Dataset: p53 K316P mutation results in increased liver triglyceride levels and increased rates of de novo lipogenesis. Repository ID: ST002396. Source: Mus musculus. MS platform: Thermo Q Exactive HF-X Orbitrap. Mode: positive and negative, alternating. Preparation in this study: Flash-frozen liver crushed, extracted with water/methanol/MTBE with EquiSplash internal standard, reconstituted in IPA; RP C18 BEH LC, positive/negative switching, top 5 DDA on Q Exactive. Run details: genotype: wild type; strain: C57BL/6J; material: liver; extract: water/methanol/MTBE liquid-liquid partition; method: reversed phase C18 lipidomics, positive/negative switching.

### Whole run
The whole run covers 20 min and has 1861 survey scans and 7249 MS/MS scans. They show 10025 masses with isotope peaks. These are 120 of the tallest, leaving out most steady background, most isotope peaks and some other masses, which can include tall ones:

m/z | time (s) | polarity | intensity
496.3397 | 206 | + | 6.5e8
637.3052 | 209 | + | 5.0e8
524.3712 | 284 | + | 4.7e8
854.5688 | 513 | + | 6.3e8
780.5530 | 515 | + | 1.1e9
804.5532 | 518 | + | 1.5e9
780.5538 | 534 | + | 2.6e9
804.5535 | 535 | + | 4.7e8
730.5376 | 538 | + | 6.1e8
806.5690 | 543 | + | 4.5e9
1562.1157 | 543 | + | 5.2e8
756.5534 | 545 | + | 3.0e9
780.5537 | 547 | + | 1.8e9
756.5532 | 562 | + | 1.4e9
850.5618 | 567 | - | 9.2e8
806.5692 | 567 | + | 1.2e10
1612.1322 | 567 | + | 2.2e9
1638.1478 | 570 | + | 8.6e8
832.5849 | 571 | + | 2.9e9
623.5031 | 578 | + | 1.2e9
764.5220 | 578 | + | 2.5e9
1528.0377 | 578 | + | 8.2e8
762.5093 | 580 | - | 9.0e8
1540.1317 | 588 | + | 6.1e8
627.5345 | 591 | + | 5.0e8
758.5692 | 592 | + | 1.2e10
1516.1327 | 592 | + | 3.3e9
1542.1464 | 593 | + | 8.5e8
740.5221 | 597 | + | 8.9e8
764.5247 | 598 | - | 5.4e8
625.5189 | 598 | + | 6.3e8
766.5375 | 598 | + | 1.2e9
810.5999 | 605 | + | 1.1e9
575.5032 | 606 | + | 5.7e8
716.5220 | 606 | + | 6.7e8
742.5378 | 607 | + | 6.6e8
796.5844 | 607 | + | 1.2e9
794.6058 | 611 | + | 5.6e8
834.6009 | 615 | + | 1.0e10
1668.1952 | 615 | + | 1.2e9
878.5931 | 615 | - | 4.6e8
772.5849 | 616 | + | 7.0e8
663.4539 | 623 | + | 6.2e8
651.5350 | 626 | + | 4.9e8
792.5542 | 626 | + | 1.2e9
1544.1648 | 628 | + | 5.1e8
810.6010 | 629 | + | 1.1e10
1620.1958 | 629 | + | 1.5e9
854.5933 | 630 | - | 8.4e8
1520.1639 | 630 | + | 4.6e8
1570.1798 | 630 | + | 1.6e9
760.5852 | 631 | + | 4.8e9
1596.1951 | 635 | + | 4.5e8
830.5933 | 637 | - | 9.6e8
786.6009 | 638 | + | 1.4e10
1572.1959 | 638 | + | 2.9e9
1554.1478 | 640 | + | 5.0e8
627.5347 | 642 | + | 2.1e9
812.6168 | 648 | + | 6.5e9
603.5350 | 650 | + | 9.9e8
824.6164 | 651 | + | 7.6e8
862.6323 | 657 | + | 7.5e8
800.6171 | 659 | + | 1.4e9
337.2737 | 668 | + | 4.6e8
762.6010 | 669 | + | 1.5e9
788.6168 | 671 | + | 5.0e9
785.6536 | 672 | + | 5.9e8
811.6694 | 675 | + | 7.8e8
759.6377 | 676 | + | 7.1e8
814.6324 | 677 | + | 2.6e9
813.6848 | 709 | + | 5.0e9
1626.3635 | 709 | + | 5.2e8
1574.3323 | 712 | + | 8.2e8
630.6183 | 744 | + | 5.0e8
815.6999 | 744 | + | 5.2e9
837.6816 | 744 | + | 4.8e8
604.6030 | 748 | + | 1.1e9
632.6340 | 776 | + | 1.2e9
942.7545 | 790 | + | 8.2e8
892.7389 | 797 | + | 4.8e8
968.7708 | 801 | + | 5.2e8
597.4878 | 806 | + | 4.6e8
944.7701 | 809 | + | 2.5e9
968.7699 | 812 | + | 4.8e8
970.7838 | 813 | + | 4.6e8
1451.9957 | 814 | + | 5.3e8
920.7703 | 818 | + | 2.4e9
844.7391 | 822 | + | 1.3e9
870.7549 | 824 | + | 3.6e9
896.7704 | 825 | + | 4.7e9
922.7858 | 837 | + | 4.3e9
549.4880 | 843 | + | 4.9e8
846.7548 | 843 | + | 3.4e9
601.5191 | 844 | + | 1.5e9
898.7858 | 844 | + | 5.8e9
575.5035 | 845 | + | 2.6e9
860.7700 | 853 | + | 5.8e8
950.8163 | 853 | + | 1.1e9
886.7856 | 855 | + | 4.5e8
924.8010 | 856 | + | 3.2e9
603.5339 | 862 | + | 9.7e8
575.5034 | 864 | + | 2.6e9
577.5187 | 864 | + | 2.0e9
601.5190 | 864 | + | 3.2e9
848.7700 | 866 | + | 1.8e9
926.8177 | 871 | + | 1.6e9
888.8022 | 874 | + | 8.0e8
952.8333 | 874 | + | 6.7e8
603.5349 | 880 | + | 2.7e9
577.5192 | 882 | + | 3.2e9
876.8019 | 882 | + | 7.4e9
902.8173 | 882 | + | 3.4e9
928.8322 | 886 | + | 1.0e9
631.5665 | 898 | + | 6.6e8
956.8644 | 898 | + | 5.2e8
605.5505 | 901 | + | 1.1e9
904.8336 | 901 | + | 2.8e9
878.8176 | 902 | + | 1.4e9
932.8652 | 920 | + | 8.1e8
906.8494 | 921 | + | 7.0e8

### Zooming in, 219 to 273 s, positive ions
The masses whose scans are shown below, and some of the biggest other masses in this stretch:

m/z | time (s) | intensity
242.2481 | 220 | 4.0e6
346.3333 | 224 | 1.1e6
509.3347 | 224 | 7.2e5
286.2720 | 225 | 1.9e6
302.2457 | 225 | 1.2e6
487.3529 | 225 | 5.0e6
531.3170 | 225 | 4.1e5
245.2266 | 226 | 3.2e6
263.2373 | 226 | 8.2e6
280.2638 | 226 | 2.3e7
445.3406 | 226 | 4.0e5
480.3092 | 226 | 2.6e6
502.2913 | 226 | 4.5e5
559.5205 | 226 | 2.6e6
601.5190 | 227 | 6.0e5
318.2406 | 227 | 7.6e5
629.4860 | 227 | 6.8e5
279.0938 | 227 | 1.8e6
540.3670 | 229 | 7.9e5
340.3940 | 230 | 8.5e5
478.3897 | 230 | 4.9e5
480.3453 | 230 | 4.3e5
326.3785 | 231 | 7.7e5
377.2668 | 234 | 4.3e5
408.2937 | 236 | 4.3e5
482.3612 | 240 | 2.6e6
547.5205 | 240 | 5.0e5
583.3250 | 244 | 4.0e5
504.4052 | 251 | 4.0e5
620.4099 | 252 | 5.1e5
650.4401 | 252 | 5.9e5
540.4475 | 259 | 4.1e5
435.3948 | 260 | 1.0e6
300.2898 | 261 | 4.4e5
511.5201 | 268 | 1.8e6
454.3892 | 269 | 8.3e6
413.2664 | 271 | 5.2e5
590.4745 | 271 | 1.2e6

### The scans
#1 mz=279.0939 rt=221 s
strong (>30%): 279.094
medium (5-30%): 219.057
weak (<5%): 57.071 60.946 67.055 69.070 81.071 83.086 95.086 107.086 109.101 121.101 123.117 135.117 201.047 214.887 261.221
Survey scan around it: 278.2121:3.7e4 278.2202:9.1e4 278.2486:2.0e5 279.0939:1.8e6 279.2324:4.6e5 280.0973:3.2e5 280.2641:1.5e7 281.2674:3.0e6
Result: Composition C18H16OP+; not identified further.

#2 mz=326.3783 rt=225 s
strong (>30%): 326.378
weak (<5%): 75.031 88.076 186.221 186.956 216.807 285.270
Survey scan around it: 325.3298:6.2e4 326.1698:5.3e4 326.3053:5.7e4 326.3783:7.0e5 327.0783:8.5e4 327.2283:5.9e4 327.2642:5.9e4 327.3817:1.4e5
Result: Best ion formula, uncertain: C22H48N+. This scan alone may not settle the call.

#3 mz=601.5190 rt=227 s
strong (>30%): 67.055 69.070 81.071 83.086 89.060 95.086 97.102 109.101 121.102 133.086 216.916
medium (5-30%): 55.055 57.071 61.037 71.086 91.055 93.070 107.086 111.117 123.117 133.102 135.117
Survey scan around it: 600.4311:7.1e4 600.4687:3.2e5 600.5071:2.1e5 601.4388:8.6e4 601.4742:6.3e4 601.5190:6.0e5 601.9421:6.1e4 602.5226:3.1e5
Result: Fragments with one fitting formula: 135.117 C10H15+, 133.102 C10H13+, 123.117 C9H15+, 121.102 C9H13+, 111.117 C8H15+, 109.101 C8H13+, 107.086 C8H11+, 97.102 C7H13+, 95.086 C7H11+, 93.070 C7H9+, 91.055 C7H7+, 89.060 C4H9O2+, 83.086 C6H11+, 81.071 C6H9+, 71.086 C5H11+, 69.070 C5H9+, 67.055 C5H7+, 57.071 C4H9+, 55.055 C4H7+.

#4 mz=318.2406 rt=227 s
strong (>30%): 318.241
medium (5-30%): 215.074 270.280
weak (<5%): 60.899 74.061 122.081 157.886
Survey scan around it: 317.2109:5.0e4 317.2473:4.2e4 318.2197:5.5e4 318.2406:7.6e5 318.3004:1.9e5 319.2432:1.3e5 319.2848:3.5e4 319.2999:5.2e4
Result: Composition C18H33NNaO2+; not identified further. This ion alone may not settle the call.

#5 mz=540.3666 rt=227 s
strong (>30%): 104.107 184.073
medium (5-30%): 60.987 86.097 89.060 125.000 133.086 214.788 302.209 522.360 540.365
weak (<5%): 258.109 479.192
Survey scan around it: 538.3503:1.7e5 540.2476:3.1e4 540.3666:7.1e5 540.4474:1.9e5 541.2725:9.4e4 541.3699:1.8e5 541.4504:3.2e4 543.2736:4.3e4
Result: Tentatively the lipid LPC 18:0;O (C26H54NO8P, [M+H]+). (p = 0.80).
Peaks: 86.097 = C5H12N+; 89.060 = C4H9O2+; 104.107 = C5H14NO+; 125.000 = C2H6O4P+; 133.086 = C6H13O3+; 184.073 = C5H15NO4P+; 540.365 = C26H55NO8P+ (precursor)

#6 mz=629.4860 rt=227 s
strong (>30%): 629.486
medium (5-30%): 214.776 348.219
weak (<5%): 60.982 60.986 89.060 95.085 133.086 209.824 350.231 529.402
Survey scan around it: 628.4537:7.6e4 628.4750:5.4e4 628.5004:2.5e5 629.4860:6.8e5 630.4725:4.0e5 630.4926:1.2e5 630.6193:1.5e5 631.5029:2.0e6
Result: Fragments with one fitting formula: 95.085 C7H11+, 89.060 C4H9O2+.

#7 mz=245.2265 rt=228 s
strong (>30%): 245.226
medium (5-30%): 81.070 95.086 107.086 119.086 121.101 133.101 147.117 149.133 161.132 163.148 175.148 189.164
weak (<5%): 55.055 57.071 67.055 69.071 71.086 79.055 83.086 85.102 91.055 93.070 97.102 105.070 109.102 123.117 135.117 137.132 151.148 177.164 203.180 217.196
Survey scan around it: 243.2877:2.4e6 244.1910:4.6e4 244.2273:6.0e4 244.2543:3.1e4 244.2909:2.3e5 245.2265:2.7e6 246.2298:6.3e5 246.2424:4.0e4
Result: Composition C18H29+; not identified further. May be an in-source fragment. (p = 1.00).
Peaks: 55.055 = C4H7+; 57.071 = C4H9+; 67.055 = C5H7+; 69.071 = C5H9+; 71.086 = C5H11+; 79.055 = C6H7+; 81.070 = C6H9+; 83.086 = C6H11+; 85.102 = C6H13+; 91.055 = C7H7+; 93.070 = C7H9+; 95.086 = C7H11+; 97.102 = C7H13+; 105.070 = C8H9+; 107.086 = C8H11+; 109.102 = C8H13+; 119.086 = C9H11+; 121.101 = C9H13+; 123.117 = C9H15+; 133.101 = C10H13+; 135.117 = C10H15+; 137.132 = C10H17+; 147.117 = C11H15+; 149.133 = C11H17+; 151.148 = C11H19+; 161.132 = C12H17+; 163.148 = C12H19+; 175.148 = C13H19+; 177.164 = C13H21+; 189.164 = C14H21+; 203.180 = C15H23+; 217.196 = C16H25+; 245.226 = C18H29+ (precursor)

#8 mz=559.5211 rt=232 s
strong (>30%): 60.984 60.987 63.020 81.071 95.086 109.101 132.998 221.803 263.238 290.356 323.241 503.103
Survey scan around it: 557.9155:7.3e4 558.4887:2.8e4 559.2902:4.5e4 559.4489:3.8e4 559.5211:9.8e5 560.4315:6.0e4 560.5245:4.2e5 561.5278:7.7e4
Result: Composition C36H67N2O2+; not identified further. This scan alone may not settle the call.

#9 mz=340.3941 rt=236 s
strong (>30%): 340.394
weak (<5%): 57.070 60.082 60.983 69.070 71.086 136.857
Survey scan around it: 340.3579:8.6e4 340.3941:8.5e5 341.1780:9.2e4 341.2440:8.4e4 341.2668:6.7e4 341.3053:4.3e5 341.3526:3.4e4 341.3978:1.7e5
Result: Composition C23H50N+; not identified further. (p = 0.93).
Peaks: 57.070 = C4H9+; 60.082 = C3H10N+; 69.070 = C5H9+; 71.086 = C5H11+; 340.394 = C23H50N+ (precursor)

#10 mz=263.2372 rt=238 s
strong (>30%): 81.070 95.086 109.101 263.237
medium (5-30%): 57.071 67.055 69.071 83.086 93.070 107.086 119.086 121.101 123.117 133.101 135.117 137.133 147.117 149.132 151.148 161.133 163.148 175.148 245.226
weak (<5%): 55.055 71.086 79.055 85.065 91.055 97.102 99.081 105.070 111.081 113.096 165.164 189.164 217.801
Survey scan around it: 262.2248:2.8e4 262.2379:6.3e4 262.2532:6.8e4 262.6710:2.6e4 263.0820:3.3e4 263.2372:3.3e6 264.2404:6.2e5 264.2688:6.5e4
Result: Composition C18H31O+; not identified further. (p = 1.00). Class: Fatty Acyls.
Peaks: 55.055 = C4H7+; 57.071 = C4H9+; 67.055 = C5H7+; 69.071 = C5H9+; 71.086 = C5H11+; 79.055 = C6H7+; 81.070 = C6H9+; 83.086 = C6H11+; 85.065 = C5H9O+; 91.055 = C7H7+; 93.070 = C7H9+; 95.086 = C7H11+; 97.102 = C7H13+; 99.081 = C6H11O+; 105.070 = C8H9+; 107.086 = C8H11+; 109.101 = C8H13+; 111.081 = C7H11O+; 113.096 = C7H13O+; 119.086 = C9H11+; 121.101 = C9H13+; 123.117 = C9H15+; 133.101 = C10H13+; 135.117 = C10H15+; 137.133 = C10H17+; 147.117 = C11H15+; 149.132 = C11H17+; 151.148 = C11H19+; 161.133 = C12H17+; 163.148 = C12H19+; 165.164 = C12H21+; 175.148 = C13H19+; 189.164 = C14H21+; 245.226 = C18H29+; 263.237 = C18H31O+ (precursor)

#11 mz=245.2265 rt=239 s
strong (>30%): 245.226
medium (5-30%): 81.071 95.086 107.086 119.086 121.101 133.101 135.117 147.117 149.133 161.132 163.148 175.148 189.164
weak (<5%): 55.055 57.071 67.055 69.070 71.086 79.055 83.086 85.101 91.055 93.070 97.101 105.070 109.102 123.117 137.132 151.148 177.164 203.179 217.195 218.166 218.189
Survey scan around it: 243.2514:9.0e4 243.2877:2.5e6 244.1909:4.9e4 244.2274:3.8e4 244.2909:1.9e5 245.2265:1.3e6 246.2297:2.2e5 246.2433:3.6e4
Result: Composition C18H29+; not identified further. (p = 1.00).
Peaks: 55.055 = C4H7+; 57.071 = C4H9+; 67.055 = C5H7+; 69.070 = C5H9+; 71.086 = C5H11+; 79.055 = C6H7+; 81.071 = C6H9+; 83.086 = C6H11+; 85.101 = C6H13+; 91.055 = C7H7+; 93.070 = C7H9+; 95.086 = C7H11+; 97.101 = C7H13+; 105.070 = C8H9+; 107.086 = C8H11+; 109.102 = C8H13+; 119.086 = C9H11+; 121.101 = C9H13+; 123.117 = C9H15+; 133.101 = C10H13+; 135.117 = C10H15+; 137.132 = C10H17+; 147.117 = C11H15+; 149.133 = C11H17+; 151.148 = C11H19+; 161.132 = C12H17+; 163.148 = C12H19+; 175.148 = C13H19+; 177.164 = C13H21+; 189.164 = C14H21+; 203.179 = C15H23+; 217.195 = C16H25+; 245.226 = C18H29+ (precursor)

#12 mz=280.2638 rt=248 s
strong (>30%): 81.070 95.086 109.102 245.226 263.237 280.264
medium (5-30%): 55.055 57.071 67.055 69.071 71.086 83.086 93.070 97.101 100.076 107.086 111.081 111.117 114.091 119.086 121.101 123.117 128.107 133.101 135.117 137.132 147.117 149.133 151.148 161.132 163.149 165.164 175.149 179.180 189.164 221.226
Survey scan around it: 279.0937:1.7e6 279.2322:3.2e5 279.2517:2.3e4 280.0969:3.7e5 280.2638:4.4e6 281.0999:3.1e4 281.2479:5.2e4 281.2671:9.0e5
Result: Composition C18H34NO+; not identified further. (p = 1.00).
Peaks: 55.055 = C4H7+; 57.071 = C4H9+; 67.055 = C5H7+; 69.071 = C5H9+; 71.086 = C5H11+; 81.070 = C6H9+; 83.086 = C6H11+; 93.070 = C7H9+; 95.086 = C7H11+; 97.101 = C7H13+; 100.076 = C5H10NO+; 107.086 = C8H11+; 109.102 = C8H13+; 111.081 = C7H11O+; 111.117 = C8H15+; 114.091 = C6H12NO+; 119.086 = C9H11+; 121.101 = C9H13+; 123.117 = C9H15+; 128.107 = C7H14NO+; 133.101 = C10H13+; 135.117 = C10H15+; 137.132 = C10H17+; 147.117 = C11H15+; 149.133 = C11H17+; 151.148 = C11H19+; 163.149 = C12H19+; 165.164 = C12H21+; 179.180 = C13H23+; 221.226 = C16H29+; 245.226 = C18H29+; 263.237 = C18H31O+; 280.264 = C18H34NO+ (precursor)

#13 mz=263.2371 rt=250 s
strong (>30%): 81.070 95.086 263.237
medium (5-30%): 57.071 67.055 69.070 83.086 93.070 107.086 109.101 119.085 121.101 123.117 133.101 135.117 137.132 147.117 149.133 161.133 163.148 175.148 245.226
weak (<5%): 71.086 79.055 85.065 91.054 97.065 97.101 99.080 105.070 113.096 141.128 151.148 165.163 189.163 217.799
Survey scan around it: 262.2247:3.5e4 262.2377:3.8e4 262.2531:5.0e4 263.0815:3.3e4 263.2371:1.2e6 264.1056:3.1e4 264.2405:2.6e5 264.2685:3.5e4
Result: Composition C18H31O+; not identified further. (p = 1.00). Class: Fatty Acyls.
Peaks: 57.071 = C4H9+; 67.055 = C5H7+; 69.070 = C5H9+; 71.086 = C5H11+; 79.055 = C6H7+; 81.070 = C6H9+; 83.086 = C6H11+; 85.065 = C5H9O+; 91.054 = C7H7+; 93.070 = C7H9+; 95.086 = C7H11+; 97.065 = C6H9O+; 97.101 = C7H13+; 99.080 = C6H11O+; 105.070 = C8H9+; 107.086 = C8H11+; 109.101 = C8H13+; 113.096 = C7H13O+; 119.085 = C9H11+; 121.101 = C9H13+; 123.117 = C9H15+; 133.101 = C10H13+; 135.117 = C10H15+; 137.132 = C10H17+; 141.128 = C9H17O+; 147.117 = C11H15+; 149.133 = C11H17+; 151.148 = C11H19+; 161.133 = C12H17+; 163.148 = C12H19+; 175.148 = C13H19+; 245.226 = C18H29+; 263.237 = C18H31O+ (precursor)

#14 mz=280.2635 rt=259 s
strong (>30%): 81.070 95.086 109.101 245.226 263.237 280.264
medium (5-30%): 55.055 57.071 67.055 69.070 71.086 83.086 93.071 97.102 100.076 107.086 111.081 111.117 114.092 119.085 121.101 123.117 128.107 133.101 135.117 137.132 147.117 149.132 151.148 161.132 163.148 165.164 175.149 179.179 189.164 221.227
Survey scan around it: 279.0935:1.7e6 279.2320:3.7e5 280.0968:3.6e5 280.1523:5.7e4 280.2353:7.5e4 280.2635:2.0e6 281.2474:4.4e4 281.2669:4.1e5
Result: Composition C18H34NO+; not identified further. (p = 1.00). Class: Fatty Acyls. May be an in-source fragment.
Peaks: 55.055 = C4H7+; 57.071 = C4H9+; 67.055 = C5H7+; 69.070 = C5H9+; 71.086 = C5H11+; 81.070 = C6H9+; 83.086 = C6H11+; 93.071 = C7H9+; 95.086 = C7H11+; 97.102 = C7H13+; 100.076 = C5H10NO+; 107.086 = C8H11+; 109.101 = C8H13+; 111.081 = C7H11O+; 111.117 = C8H15+; 114.092 = C6H12NO+; 119.085 = C9H11+; 121.101 = C9H13+; 123.117 = C9H15+; 128.107 = C7H14NO+; 133.101 = C10H13+; 135.117 = C10H15+; 137.132 = C10H17+; 147.117 = C11H15+; 149.132 = C11H17+; 151.148 = C11H19+; 163.148 = C12H19+; 165.164 = C12H21+; 221.227 = C16H29+; 245.226 = C18H29+; 263.237 = C18H31O+; 280.264 = C18H34NO+ (precursor)

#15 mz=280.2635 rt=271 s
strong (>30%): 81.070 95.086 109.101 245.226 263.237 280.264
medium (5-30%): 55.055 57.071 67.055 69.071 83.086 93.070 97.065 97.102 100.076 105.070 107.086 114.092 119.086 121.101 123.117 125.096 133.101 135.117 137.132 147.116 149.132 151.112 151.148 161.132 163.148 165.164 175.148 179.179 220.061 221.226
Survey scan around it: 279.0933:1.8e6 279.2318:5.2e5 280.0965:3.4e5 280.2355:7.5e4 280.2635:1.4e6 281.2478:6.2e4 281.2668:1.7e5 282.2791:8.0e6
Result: Composition C18H34NO+; not identified further. (p = 1.00). Class: Fatty Acyls. May be an in-source fragment.
Peaks: 55.055 = C4H7+; 57.071 = C4H9+; 67.055 = C5H7+; 69.071 = C5H9+; 81.070 = C6H9+; 83.086 = C6H11+; 93.070 = C7H9+; 95.086 = C7H11+; 97.065 = C6H9O+; 97.102 = C7H13+; 100.076 = C5H10NO+; 105.070 = C8H9+; 107.086 = C8H11+; 109.101 = C8H13+; 114.092 = C6H12NO+; 119.086 = C9H11+; 121.101 = C9H13+; 123.117 = C9H15+; 125.096 = C8H13O+; 133.101 = C10H13+; 135.117 = C10H15+; 137.132 = C10H17+; 149.132 = C11H17+; 151.112 = C10H15O+; 151.148 = C11H19+; 163.148 = C12H19+; 165.164 = C12H21+; 179.179 = C13H23+; 221.226 = C16H29+; 245.226 = C18H29+; 263.237 = C18H31O+; 280.264 = C18H34NO+ (precursor)

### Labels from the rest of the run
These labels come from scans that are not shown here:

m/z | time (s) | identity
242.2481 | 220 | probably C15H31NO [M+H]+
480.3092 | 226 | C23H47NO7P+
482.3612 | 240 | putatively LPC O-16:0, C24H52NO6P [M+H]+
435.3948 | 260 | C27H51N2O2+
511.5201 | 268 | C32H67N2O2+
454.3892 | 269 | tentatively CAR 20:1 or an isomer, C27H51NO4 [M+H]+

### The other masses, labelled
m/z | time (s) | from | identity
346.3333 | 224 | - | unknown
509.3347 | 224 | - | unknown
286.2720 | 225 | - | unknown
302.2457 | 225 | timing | probably [M+Na]+ of the molecule that gives 280.2638 (C18H33NO)
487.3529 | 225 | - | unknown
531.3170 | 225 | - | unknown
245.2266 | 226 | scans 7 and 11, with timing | C18H29+, probably an in-source fragment of the molecule that gives 280.2638 (C18H33NO)
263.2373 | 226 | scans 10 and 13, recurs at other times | C18H31O+ (perhaps background, or a peak's tail)
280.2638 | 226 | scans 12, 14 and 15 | C18H34NO+, which with 302.2457, 559.5205 and 245.2266 fits [M+H]+ of C18H33NO
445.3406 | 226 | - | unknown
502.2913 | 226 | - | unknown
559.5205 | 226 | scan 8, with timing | probably [2M+H]+ of the molecule that gives 280.2638 (C18H33NO)
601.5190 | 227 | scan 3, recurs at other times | unknown (perhaps background, or a peak's tail)
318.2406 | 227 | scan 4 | probably C18H33NNaO2+
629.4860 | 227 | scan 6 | unknown
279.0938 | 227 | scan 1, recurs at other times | probably C18H16OP+ (perhaps background, or a peak's tail)
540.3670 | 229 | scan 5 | tentatively LPC 18:0;O, C26H54NO8P [M+H]+
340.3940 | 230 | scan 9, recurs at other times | C23H50N+ (perhaps background, or a peak's tail)
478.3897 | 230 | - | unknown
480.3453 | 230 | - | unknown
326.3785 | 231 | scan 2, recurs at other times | tentatively C22H48N+ (perhaps background, or a peak's tail)
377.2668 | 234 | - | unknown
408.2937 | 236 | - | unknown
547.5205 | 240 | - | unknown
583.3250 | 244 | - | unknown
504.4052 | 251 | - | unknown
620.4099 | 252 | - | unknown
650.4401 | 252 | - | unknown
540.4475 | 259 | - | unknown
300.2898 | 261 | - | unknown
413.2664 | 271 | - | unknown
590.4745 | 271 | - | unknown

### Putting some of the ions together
- At 226 s, 4 masses probably come from one molecule, C18H33NO: 280.2638 [M+H]+, 302.2457 [M+Na]+, 559.5205 [2M+H]+ and 245.2266 fragment.